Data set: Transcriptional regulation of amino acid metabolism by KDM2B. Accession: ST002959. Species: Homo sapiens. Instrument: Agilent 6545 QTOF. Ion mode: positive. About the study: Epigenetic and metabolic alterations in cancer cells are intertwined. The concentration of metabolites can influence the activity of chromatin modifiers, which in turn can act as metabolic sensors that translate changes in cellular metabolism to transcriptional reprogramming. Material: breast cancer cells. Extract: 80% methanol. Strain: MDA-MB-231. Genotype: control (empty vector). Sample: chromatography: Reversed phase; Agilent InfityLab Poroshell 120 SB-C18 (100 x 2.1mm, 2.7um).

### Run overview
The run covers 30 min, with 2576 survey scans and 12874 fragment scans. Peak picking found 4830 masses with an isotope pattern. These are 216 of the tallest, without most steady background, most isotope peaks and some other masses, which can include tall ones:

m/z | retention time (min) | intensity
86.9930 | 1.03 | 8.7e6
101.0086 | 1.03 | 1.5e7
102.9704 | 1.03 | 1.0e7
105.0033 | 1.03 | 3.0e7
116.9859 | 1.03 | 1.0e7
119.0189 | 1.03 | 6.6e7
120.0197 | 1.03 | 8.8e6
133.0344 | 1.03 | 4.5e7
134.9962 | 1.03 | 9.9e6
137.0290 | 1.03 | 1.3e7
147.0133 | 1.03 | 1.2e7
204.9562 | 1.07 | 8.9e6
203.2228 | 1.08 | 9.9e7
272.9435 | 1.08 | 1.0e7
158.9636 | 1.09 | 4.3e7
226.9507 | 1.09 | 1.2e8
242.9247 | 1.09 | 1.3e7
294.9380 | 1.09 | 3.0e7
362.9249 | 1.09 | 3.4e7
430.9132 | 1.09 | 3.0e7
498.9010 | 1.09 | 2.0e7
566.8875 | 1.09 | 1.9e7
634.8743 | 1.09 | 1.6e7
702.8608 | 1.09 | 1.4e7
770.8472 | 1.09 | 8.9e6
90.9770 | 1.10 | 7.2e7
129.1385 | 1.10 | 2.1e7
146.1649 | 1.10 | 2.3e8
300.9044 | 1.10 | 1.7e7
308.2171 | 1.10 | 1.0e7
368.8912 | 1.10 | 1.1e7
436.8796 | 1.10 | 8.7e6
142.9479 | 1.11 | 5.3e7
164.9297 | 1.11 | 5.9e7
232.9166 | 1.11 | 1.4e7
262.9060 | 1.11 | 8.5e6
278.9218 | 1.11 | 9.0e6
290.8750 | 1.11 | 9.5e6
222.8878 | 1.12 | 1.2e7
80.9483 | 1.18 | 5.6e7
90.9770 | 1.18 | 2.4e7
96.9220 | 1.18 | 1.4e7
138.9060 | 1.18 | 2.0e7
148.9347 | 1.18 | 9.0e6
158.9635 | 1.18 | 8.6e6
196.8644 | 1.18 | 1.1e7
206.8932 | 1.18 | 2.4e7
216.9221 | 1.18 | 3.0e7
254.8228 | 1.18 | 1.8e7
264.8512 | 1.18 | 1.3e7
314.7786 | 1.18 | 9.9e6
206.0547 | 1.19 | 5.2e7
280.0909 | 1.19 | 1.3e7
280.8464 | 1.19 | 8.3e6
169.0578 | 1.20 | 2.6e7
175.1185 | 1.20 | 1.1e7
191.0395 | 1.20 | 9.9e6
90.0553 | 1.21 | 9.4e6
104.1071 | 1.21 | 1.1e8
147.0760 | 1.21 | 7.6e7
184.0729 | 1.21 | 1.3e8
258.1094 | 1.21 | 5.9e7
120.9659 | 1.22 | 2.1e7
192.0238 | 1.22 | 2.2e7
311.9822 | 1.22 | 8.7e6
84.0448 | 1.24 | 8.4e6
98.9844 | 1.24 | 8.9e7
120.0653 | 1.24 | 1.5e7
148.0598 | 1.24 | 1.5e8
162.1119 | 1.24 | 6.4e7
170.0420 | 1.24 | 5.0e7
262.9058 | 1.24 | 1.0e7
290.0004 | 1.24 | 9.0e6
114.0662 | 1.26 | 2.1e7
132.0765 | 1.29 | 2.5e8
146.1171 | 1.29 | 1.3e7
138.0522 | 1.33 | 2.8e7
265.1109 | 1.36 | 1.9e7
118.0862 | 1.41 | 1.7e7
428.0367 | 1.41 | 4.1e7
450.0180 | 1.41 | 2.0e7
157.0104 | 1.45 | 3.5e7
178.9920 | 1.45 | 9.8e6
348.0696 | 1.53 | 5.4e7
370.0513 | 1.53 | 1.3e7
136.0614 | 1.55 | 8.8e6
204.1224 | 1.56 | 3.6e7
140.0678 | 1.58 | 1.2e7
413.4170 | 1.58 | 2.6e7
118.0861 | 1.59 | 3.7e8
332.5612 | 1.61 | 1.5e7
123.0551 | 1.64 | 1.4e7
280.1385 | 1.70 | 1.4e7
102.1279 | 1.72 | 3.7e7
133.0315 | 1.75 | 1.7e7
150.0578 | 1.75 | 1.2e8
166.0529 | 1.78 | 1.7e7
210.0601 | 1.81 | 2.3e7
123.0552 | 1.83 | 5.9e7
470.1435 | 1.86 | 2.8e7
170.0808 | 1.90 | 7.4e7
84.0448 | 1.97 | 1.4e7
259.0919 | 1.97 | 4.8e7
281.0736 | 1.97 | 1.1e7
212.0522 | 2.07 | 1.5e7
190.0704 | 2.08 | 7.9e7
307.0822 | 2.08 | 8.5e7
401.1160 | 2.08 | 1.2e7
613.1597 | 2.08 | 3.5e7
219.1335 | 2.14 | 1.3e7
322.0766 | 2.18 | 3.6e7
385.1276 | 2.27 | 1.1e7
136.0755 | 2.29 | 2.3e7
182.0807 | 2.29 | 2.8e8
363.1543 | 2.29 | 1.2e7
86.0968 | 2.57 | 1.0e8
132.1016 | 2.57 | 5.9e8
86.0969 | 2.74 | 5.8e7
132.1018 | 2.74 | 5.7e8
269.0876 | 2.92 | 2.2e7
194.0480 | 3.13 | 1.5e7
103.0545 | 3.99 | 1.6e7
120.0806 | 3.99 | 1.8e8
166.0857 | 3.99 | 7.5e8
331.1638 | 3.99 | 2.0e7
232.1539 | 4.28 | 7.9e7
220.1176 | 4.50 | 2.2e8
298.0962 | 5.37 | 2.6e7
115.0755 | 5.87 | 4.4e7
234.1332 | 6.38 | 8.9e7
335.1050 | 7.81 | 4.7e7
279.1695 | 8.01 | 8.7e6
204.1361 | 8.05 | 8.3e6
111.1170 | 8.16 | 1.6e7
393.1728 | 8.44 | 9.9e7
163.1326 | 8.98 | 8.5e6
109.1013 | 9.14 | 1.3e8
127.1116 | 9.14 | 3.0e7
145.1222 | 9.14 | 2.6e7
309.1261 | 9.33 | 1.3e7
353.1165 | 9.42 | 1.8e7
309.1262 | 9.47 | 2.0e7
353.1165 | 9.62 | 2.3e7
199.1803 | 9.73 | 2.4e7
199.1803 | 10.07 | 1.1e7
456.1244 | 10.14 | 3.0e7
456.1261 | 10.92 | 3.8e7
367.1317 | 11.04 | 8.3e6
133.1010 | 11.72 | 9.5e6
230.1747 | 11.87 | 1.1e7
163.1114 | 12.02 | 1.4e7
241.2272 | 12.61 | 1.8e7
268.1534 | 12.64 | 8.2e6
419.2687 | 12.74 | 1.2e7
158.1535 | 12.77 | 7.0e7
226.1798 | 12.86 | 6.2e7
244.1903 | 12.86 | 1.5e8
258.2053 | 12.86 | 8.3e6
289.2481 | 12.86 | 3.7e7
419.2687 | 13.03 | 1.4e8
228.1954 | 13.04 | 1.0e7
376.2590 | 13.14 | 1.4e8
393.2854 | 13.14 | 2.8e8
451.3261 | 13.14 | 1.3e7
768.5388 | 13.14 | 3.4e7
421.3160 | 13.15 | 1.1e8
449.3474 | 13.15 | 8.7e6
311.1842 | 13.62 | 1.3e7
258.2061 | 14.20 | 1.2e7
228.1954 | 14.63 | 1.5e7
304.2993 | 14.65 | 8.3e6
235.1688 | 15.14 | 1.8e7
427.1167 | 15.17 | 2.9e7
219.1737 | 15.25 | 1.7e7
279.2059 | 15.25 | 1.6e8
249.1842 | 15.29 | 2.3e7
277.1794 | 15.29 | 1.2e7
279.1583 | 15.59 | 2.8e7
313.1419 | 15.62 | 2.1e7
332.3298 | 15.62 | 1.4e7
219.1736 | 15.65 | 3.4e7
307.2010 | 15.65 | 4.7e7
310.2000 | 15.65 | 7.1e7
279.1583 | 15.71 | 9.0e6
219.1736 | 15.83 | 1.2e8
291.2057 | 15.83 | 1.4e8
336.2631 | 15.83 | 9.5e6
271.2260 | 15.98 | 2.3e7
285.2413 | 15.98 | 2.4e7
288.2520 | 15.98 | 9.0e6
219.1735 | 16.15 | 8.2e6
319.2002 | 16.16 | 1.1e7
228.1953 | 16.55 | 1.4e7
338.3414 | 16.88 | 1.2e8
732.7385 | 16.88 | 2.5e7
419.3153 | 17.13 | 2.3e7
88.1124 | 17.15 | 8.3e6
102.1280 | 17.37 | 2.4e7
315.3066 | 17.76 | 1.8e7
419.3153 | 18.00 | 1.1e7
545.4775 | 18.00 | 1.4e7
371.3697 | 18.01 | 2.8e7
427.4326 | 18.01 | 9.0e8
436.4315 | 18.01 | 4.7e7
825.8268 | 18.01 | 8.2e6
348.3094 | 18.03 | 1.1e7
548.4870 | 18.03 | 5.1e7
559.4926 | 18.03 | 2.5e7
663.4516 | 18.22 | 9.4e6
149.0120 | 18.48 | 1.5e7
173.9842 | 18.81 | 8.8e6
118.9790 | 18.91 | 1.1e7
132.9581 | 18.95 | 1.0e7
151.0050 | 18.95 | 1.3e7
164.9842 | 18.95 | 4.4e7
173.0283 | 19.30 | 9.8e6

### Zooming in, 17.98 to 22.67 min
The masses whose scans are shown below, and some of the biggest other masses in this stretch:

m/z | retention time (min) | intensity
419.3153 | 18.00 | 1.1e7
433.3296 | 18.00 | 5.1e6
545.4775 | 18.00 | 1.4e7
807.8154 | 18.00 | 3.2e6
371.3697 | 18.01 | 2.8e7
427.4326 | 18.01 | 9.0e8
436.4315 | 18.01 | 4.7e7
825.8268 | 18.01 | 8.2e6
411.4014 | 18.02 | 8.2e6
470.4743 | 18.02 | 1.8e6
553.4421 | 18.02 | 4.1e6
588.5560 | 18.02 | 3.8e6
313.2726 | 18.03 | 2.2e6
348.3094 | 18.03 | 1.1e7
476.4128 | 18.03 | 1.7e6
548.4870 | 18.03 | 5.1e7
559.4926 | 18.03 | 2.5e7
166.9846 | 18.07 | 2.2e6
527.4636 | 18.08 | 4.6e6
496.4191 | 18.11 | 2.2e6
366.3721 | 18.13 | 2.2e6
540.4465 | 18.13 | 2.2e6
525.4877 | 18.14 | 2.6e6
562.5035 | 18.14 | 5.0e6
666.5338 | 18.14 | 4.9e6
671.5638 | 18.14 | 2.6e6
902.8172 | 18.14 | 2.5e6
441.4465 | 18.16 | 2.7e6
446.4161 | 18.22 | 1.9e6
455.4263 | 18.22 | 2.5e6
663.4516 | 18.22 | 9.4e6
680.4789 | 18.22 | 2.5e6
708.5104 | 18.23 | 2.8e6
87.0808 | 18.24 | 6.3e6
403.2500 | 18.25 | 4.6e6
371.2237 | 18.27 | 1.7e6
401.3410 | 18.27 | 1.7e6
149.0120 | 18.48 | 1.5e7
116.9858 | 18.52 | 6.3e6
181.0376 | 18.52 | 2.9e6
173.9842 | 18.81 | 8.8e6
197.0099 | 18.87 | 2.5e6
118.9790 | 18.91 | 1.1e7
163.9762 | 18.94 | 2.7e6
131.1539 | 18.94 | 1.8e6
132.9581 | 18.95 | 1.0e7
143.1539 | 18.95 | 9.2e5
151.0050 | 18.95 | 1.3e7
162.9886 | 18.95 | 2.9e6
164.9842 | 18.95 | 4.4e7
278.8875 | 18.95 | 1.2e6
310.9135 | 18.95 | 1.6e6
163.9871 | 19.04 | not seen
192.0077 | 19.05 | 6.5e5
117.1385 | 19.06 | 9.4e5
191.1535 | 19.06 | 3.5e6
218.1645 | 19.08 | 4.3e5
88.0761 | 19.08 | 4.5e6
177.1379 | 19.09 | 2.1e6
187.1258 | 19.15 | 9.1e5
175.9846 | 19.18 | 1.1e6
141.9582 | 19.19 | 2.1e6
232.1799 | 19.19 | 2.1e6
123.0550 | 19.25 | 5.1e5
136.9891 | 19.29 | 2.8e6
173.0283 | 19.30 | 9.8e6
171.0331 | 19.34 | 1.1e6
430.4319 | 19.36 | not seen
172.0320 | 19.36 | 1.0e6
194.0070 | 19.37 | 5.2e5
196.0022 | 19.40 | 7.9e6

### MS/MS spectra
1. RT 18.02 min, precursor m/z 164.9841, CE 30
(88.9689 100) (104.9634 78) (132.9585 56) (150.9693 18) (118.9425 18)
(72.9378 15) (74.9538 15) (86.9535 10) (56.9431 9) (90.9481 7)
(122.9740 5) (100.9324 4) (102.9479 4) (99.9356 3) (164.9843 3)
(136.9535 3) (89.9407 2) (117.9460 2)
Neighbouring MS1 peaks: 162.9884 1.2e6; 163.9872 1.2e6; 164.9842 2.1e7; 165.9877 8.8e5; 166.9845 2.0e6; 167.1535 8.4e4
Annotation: Likely inorganic or metal-containing ion.

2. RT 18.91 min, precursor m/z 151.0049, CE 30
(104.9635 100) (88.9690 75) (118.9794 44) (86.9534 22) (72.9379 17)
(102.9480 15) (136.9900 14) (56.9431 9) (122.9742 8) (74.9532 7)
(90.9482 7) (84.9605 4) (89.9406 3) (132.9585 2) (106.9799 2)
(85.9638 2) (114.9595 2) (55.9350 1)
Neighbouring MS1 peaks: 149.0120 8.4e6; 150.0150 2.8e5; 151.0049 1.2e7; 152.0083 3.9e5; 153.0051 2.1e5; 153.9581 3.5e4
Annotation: Likely inorganic or metal-containing ion.

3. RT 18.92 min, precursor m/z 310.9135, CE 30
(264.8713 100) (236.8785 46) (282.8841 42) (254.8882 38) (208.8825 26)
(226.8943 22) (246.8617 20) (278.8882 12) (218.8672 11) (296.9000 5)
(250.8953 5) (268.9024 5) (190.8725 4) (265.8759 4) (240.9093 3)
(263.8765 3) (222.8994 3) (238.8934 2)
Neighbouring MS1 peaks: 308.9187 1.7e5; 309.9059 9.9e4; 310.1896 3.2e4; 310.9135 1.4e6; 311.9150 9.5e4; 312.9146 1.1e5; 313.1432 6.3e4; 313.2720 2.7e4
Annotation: Likely inorganic or metal-containing ion.

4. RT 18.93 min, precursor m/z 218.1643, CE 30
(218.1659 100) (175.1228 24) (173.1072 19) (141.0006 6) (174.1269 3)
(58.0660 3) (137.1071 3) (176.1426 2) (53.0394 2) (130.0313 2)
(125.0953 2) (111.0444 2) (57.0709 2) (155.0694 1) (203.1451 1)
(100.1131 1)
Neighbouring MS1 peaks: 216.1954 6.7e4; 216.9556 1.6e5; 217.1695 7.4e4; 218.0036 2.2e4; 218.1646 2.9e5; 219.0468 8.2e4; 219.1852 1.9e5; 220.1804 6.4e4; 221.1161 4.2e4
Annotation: Ion formula probably C13H20N3+.
Peaks:
- 53.0394 C4H5+
- 57.0709 C4H9+
- 58.0660 C3H8N+
- 100.1131 C6H14N+
- 137.1071 C8H13N2+ (C5H7N lost)
- 173.1072 C11H13N2+ (C2H7N lost)
- 175.1228 C11H15N2+ (C2H5N lost)
- 218.1659 C13H20N3+ precursor

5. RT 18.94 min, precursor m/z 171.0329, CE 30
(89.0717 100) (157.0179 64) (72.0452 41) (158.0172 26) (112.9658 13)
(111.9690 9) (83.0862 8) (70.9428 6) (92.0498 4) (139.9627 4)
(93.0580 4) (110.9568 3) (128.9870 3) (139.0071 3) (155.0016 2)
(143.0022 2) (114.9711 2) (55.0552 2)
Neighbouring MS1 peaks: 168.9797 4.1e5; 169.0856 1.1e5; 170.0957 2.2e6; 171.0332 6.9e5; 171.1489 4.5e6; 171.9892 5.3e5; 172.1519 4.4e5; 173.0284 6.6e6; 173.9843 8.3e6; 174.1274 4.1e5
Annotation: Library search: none. Formula: undetermined. The spectrum may be mixed.

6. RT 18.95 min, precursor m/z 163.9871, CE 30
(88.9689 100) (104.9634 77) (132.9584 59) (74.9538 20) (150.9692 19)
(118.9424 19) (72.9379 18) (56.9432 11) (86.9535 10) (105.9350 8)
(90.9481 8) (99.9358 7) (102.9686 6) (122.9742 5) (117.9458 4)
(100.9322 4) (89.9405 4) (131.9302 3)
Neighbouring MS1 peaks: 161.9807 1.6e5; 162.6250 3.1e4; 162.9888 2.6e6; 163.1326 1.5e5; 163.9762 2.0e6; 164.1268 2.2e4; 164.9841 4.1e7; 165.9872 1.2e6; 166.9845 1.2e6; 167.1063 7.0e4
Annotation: Likely inorganic or metal-containing ion.

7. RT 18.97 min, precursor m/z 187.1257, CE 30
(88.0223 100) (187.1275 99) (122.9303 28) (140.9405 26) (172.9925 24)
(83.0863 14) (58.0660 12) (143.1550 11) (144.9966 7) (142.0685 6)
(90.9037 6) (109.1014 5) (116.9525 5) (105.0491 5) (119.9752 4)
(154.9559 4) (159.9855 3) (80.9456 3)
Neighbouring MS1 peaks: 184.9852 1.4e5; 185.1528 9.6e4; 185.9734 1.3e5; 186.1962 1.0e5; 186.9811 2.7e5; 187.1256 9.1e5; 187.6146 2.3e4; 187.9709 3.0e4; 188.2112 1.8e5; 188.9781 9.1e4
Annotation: Tentatively 3-cyclohexyl-1,1-dimethylthiourea, CN(C)C(=S)NC1CCCCC1 (C9H18N2S, [M+H]+).
Candidates for C9H18N2S [M+H]+, with the chance of each:
- 3-cyclohexyl-1,1-dimethylthiourea, CN(C)C(=S)NC1CCCCC1: 0.60
- something else: 0.40
Peaks:
- 58.0660 C3H8N+
- 83.0863 C6H11+
- 88.0223 C3H6NS+ (C6H13N lost)
- 105.0491 C3H9N2S+ (C6H10 lost)
- 109.1014 C8H13+ (CH6N2S lost)
- 142.0685 C7H12NS+ (C2H7N lost)
- 143.1550 C8H19N2+ (CS lost)
- 187.1275 C9H19N2S+ precursor

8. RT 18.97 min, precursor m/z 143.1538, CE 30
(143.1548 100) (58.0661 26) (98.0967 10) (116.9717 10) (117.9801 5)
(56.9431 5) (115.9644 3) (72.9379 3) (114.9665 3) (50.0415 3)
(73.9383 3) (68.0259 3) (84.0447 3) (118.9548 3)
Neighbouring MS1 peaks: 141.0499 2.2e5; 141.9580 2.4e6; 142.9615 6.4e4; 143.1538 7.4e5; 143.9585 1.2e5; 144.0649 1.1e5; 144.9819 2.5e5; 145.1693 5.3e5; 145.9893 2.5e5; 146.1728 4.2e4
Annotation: The ion is C8H19N2+.

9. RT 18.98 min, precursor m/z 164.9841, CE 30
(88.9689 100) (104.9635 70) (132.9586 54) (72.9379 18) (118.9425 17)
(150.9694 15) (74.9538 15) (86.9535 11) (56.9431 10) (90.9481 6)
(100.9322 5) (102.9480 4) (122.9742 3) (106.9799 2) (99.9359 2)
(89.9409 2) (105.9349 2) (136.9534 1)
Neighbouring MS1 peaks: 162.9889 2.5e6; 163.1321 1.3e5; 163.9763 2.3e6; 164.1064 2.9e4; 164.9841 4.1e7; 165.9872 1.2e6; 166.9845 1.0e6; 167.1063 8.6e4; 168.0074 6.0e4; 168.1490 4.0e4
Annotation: Likely inorganic or metal-containing ion.

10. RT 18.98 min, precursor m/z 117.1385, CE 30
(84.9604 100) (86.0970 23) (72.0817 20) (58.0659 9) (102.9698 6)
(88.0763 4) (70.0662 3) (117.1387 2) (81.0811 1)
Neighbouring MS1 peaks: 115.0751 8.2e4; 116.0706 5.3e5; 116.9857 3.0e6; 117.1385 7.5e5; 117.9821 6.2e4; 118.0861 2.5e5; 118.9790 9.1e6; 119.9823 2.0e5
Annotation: The ion is C6H17N2+. This scan alone may not settle the call. Much of the strong signal is not assigned to this ion. The spectrum may be mixed.

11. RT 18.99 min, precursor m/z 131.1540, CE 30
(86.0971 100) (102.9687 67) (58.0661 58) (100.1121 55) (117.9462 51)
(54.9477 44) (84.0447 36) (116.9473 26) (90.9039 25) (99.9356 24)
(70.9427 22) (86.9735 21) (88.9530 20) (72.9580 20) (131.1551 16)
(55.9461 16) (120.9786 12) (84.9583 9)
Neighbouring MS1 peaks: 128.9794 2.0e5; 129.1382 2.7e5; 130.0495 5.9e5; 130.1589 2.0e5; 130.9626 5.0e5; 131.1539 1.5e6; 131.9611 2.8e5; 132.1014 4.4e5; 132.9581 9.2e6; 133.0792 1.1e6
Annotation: Ion C7H19N2+, likely [M+H]+ of C7H18N2; structure open. Much of the strong signal is not assigned to this ion.

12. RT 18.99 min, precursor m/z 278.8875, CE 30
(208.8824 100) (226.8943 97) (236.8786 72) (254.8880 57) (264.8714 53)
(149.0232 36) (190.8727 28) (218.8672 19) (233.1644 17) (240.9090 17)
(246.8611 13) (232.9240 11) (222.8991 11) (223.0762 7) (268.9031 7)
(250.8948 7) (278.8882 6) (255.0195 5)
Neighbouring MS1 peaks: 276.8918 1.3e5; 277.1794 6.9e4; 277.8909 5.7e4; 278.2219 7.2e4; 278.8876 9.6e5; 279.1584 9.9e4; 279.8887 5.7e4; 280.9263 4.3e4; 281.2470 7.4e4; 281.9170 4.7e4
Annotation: Likely inorganic or metal-containing ion.

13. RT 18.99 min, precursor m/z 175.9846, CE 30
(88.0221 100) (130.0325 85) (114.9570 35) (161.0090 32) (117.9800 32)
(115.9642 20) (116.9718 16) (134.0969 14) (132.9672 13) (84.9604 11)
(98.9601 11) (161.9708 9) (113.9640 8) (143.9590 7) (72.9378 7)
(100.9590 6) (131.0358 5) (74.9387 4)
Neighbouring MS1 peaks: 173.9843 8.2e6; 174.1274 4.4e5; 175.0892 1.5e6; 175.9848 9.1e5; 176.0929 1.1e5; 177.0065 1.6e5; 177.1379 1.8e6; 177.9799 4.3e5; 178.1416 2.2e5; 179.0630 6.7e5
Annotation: Likely inorganic or metal-containing ion. This scan alone may not settle the call.

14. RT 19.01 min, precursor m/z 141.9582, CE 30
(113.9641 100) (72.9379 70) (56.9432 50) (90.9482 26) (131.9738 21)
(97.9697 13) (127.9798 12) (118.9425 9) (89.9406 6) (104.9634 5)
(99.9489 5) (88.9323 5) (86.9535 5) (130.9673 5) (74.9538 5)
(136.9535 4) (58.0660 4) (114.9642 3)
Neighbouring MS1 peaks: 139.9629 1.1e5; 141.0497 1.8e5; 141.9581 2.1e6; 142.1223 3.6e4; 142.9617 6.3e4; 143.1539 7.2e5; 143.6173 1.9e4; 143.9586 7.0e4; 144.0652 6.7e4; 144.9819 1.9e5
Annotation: Likely inorganic or metal-containing ion.

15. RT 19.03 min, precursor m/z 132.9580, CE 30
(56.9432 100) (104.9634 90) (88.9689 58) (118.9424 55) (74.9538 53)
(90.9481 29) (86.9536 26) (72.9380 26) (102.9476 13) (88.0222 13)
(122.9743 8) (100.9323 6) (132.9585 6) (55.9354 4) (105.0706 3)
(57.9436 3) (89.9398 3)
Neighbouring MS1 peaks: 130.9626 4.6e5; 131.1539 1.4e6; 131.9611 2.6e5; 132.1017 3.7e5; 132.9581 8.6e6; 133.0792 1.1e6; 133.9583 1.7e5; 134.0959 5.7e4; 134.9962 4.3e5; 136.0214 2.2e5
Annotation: Likely inorganic or metal-containing ion.

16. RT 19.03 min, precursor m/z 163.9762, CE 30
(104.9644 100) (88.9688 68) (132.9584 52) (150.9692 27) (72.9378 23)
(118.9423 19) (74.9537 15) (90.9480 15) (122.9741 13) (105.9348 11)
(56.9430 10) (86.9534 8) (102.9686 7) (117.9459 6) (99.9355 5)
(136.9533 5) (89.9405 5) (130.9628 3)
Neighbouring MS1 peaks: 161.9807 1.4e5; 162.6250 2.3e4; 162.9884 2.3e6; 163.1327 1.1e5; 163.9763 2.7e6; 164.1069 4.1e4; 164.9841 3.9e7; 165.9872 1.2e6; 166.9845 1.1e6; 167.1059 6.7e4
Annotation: Likely inorganic or metal-containing ion.

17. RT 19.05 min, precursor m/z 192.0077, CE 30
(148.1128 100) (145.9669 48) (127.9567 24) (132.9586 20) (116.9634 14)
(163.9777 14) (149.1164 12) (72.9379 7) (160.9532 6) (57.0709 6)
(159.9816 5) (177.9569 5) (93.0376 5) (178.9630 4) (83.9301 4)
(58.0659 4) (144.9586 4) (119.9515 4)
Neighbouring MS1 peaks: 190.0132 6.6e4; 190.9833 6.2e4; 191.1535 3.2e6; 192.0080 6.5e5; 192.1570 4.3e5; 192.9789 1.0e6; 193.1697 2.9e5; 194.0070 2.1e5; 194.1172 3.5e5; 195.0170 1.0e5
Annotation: Likely inorganic or metal-containing ion.

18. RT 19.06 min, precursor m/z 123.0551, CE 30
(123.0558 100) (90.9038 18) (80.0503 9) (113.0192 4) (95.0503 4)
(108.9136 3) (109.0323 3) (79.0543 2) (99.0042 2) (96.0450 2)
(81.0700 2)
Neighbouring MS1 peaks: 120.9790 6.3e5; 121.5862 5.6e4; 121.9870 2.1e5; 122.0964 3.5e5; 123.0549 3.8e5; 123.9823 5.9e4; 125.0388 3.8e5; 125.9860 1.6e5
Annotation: The ion is C6H7N2O+.

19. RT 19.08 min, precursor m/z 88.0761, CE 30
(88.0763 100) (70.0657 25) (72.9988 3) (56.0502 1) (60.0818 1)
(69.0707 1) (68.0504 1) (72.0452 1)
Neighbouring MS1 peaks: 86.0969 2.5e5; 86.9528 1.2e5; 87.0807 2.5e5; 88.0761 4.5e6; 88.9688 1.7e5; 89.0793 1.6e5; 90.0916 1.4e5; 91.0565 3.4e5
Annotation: The ion is C4H10NO+.
Candidates, with the chance of each:
- Diethanolamine, OCCNCCO as [M+H-H2O]+: 0.28
- 1,2-dimethylaziridin-2-ol, CN1CC1(C)O as [M+H]+: 0.05
- 2-(1-Aziridinyl)ethanol, OCCN1CC1 as [M+H]+: 0.04
- something else: 0.63
Peaks:
- 56.0502 C3H6N+ (CH4O lost)
- 70.0657 C4H8N+ (H2O lost)
- 88.0763 C4H10NO+ precursor

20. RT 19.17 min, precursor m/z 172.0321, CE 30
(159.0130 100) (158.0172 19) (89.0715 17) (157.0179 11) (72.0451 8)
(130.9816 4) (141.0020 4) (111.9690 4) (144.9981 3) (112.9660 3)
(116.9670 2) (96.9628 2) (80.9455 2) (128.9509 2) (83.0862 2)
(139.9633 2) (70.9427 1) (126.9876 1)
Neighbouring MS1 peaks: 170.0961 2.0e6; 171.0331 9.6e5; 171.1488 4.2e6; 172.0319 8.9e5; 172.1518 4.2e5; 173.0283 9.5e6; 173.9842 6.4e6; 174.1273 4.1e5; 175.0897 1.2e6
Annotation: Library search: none. Formula: undetermined.

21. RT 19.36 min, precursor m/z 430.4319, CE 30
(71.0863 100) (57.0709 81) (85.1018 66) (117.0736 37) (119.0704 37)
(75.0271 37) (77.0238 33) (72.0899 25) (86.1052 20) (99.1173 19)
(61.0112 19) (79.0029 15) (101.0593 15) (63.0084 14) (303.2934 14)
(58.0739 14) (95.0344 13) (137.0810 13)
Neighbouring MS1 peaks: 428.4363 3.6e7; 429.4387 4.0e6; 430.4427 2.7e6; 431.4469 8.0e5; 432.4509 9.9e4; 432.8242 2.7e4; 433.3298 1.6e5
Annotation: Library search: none. Formula: undetermined. Fragments with one fitting formula: 137.0810 C5H13O4+, 119.0704 C5H11O3+, 99.1173 C7H15+, 85.1018 C6H13+, 77.0238 C2H5O3+.

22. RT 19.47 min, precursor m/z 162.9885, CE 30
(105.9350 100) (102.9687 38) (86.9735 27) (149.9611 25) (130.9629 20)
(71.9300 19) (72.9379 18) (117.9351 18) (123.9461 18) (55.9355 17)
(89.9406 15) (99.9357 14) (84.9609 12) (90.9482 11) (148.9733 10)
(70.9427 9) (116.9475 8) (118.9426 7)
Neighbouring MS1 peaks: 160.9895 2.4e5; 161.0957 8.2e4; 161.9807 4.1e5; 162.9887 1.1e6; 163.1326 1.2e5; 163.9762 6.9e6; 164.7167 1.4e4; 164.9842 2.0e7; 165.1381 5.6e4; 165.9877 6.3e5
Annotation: Likely inorganic or metal-containing ion.

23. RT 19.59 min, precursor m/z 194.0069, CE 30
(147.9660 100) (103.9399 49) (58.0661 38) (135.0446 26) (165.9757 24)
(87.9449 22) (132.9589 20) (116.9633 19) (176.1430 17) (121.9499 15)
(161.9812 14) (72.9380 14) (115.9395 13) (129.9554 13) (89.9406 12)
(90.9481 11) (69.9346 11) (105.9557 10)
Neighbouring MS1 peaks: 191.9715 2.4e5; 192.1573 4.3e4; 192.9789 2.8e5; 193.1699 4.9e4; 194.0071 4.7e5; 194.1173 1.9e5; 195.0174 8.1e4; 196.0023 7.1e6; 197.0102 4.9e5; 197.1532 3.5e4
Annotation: Likely inorganic or metal-containing ion.

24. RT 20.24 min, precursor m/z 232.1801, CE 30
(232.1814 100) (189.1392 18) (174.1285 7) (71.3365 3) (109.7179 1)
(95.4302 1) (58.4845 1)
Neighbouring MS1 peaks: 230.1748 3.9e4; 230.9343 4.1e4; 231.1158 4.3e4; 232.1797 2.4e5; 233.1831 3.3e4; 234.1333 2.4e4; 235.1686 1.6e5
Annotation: Ion formula probably C14H22N3+.
Peaks:
- 174.1285 C12H16N+ (C2H6N2 lost)
- 189.1392 C12H17N2+ (C2H5N lost)
- 232.1814 C14H22N3+ precursor

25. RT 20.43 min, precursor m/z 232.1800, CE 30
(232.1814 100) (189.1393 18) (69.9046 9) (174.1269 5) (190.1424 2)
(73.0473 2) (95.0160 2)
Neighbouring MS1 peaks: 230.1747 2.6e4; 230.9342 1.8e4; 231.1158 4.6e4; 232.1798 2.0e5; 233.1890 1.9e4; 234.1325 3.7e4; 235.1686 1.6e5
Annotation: Ion formula probably C14H22N3+. This scan alone may not settle the call.

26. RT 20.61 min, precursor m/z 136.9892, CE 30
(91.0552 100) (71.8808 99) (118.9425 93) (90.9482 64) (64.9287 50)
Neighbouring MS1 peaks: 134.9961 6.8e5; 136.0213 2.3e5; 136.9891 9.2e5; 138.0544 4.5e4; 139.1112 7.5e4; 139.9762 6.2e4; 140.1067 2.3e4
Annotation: Likely inorganic or metal-containing ion.

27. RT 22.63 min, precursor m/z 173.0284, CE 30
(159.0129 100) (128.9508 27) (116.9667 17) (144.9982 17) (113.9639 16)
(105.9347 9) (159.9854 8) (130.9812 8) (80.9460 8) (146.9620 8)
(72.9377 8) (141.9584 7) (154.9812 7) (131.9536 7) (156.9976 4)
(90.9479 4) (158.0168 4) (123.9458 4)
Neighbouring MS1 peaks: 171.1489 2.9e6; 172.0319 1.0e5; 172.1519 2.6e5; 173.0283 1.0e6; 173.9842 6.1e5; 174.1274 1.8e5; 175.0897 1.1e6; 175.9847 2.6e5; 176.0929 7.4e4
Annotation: Likely inorganic or metal-containing ion.

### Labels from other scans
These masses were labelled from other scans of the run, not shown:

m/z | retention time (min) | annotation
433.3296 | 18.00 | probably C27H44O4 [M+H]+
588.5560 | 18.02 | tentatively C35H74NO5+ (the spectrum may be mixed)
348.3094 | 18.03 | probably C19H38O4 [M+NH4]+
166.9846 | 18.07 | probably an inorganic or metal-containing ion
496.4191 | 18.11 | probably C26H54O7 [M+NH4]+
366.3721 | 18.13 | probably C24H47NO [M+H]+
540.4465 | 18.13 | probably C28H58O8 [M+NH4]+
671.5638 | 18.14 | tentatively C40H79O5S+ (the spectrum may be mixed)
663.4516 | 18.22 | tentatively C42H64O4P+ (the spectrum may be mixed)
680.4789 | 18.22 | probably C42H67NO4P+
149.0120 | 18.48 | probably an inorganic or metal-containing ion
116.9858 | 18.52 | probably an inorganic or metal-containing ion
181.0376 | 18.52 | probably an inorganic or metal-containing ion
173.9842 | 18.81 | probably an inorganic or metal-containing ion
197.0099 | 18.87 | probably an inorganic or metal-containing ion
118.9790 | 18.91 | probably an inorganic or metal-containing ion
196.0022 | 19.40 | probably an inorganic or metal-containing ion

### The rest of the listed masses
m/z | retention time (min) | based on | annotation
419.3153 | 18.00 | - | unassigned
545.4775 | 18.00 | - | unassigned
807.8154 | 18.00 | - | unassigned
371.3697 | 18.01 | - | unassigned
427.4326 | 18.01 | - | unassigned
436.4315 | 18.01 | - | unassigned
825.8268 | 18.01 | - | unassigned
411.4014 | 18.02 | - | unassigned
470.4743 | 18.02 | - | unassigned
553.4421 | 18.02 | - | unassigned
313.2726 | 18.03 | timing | probably [M+H-H2O]+ of the molecule that gives 348.3094 (C19H38O4)
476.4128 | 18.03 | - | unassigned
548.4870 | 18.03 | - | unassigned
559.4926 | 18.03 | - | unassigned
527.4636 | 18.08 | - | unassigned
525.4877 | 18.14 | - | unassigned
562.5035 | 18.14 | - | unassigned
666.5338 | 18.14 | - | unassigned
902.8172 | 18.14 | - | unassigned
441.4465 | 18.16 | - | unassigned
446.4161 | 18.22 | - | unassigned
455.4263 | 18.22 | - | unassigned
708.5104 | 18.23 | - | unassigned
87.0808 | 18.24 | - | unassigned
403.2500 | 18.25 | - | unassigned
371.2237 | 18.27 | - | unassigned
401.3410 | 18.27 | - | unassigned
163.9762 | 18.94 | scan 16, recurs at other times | probably an inorganic or metal-containing ion (perhaps background, or a peak's tail)
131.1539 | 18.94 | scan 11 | probably C7H18N2 [M+H]+ (the spectrum may be mixed)
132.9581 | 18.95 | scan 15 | probably an inorganic or metal-containing ion
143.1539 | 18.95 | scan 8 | probably C8H19N2+
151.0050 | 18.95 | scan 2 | probably an inorganic or metal-containing ion
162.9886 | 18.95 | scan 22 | probably an inorganic or metal-containing ion
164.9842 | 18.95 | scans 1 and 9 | probably an inorganic or metal-containing ion
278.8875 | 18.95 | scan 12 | probably an inorganic or metal-containing ion
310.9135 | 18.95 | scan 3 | probably an inorganic or metal-containing ion
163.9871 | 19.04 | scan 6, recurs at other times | probably an inorganic or metal-containing ion (not in the survey scan, so doubtful) (perhaps background, or a peak's tail)
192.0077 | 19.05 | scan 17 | probably an inorganic or metal-containing ion
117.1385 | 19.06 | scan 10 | probably C6H17N2+ (the spectrum may be mixed)
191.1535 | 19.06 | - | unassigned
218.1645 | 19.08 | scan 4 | tentatively C13H20N3+
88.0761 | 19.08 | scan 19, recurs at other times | C4H10NO+ (perhaps background, or a peak's tail)
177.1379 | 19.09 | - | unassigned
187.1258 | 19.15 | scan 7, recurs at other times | tentatively 3-cyclohexyl-1,1-dimethylthiourea, C9H18N2S [M+H]+ (perhaps background, or a peak's tail)
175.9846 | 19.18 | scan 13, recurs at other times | probably an inorganic or metal-containing ion (perhaps background, or a peak's tail)
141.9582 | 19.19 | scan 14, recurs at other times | probably an inorganic or metal-containing ion (perhaps background, or a peak's tail)
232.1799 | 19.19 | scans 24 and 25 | tentatively C14H22N3+
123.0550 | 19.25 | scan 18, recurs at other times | probably C6H7N2O+ (perhaps background, or a peak's tail)
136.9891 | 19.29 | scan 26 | probably an inorganic or metal-containing ion
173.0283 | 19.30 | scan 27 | probably an inorganic or metal-containing ion
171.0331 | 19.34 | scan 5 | unassigned
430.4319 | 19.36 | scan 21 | unassigned
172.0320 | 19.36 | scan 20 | unassigned
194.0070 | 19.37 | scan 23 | probably an inorganic or metal-containing ion

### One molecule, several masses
- At 18.03 min, 2 masses probably come from one molecule, C19H38O4: 348.3094 [M+NH4]+ and 313.2726 [M+H-H2O]+.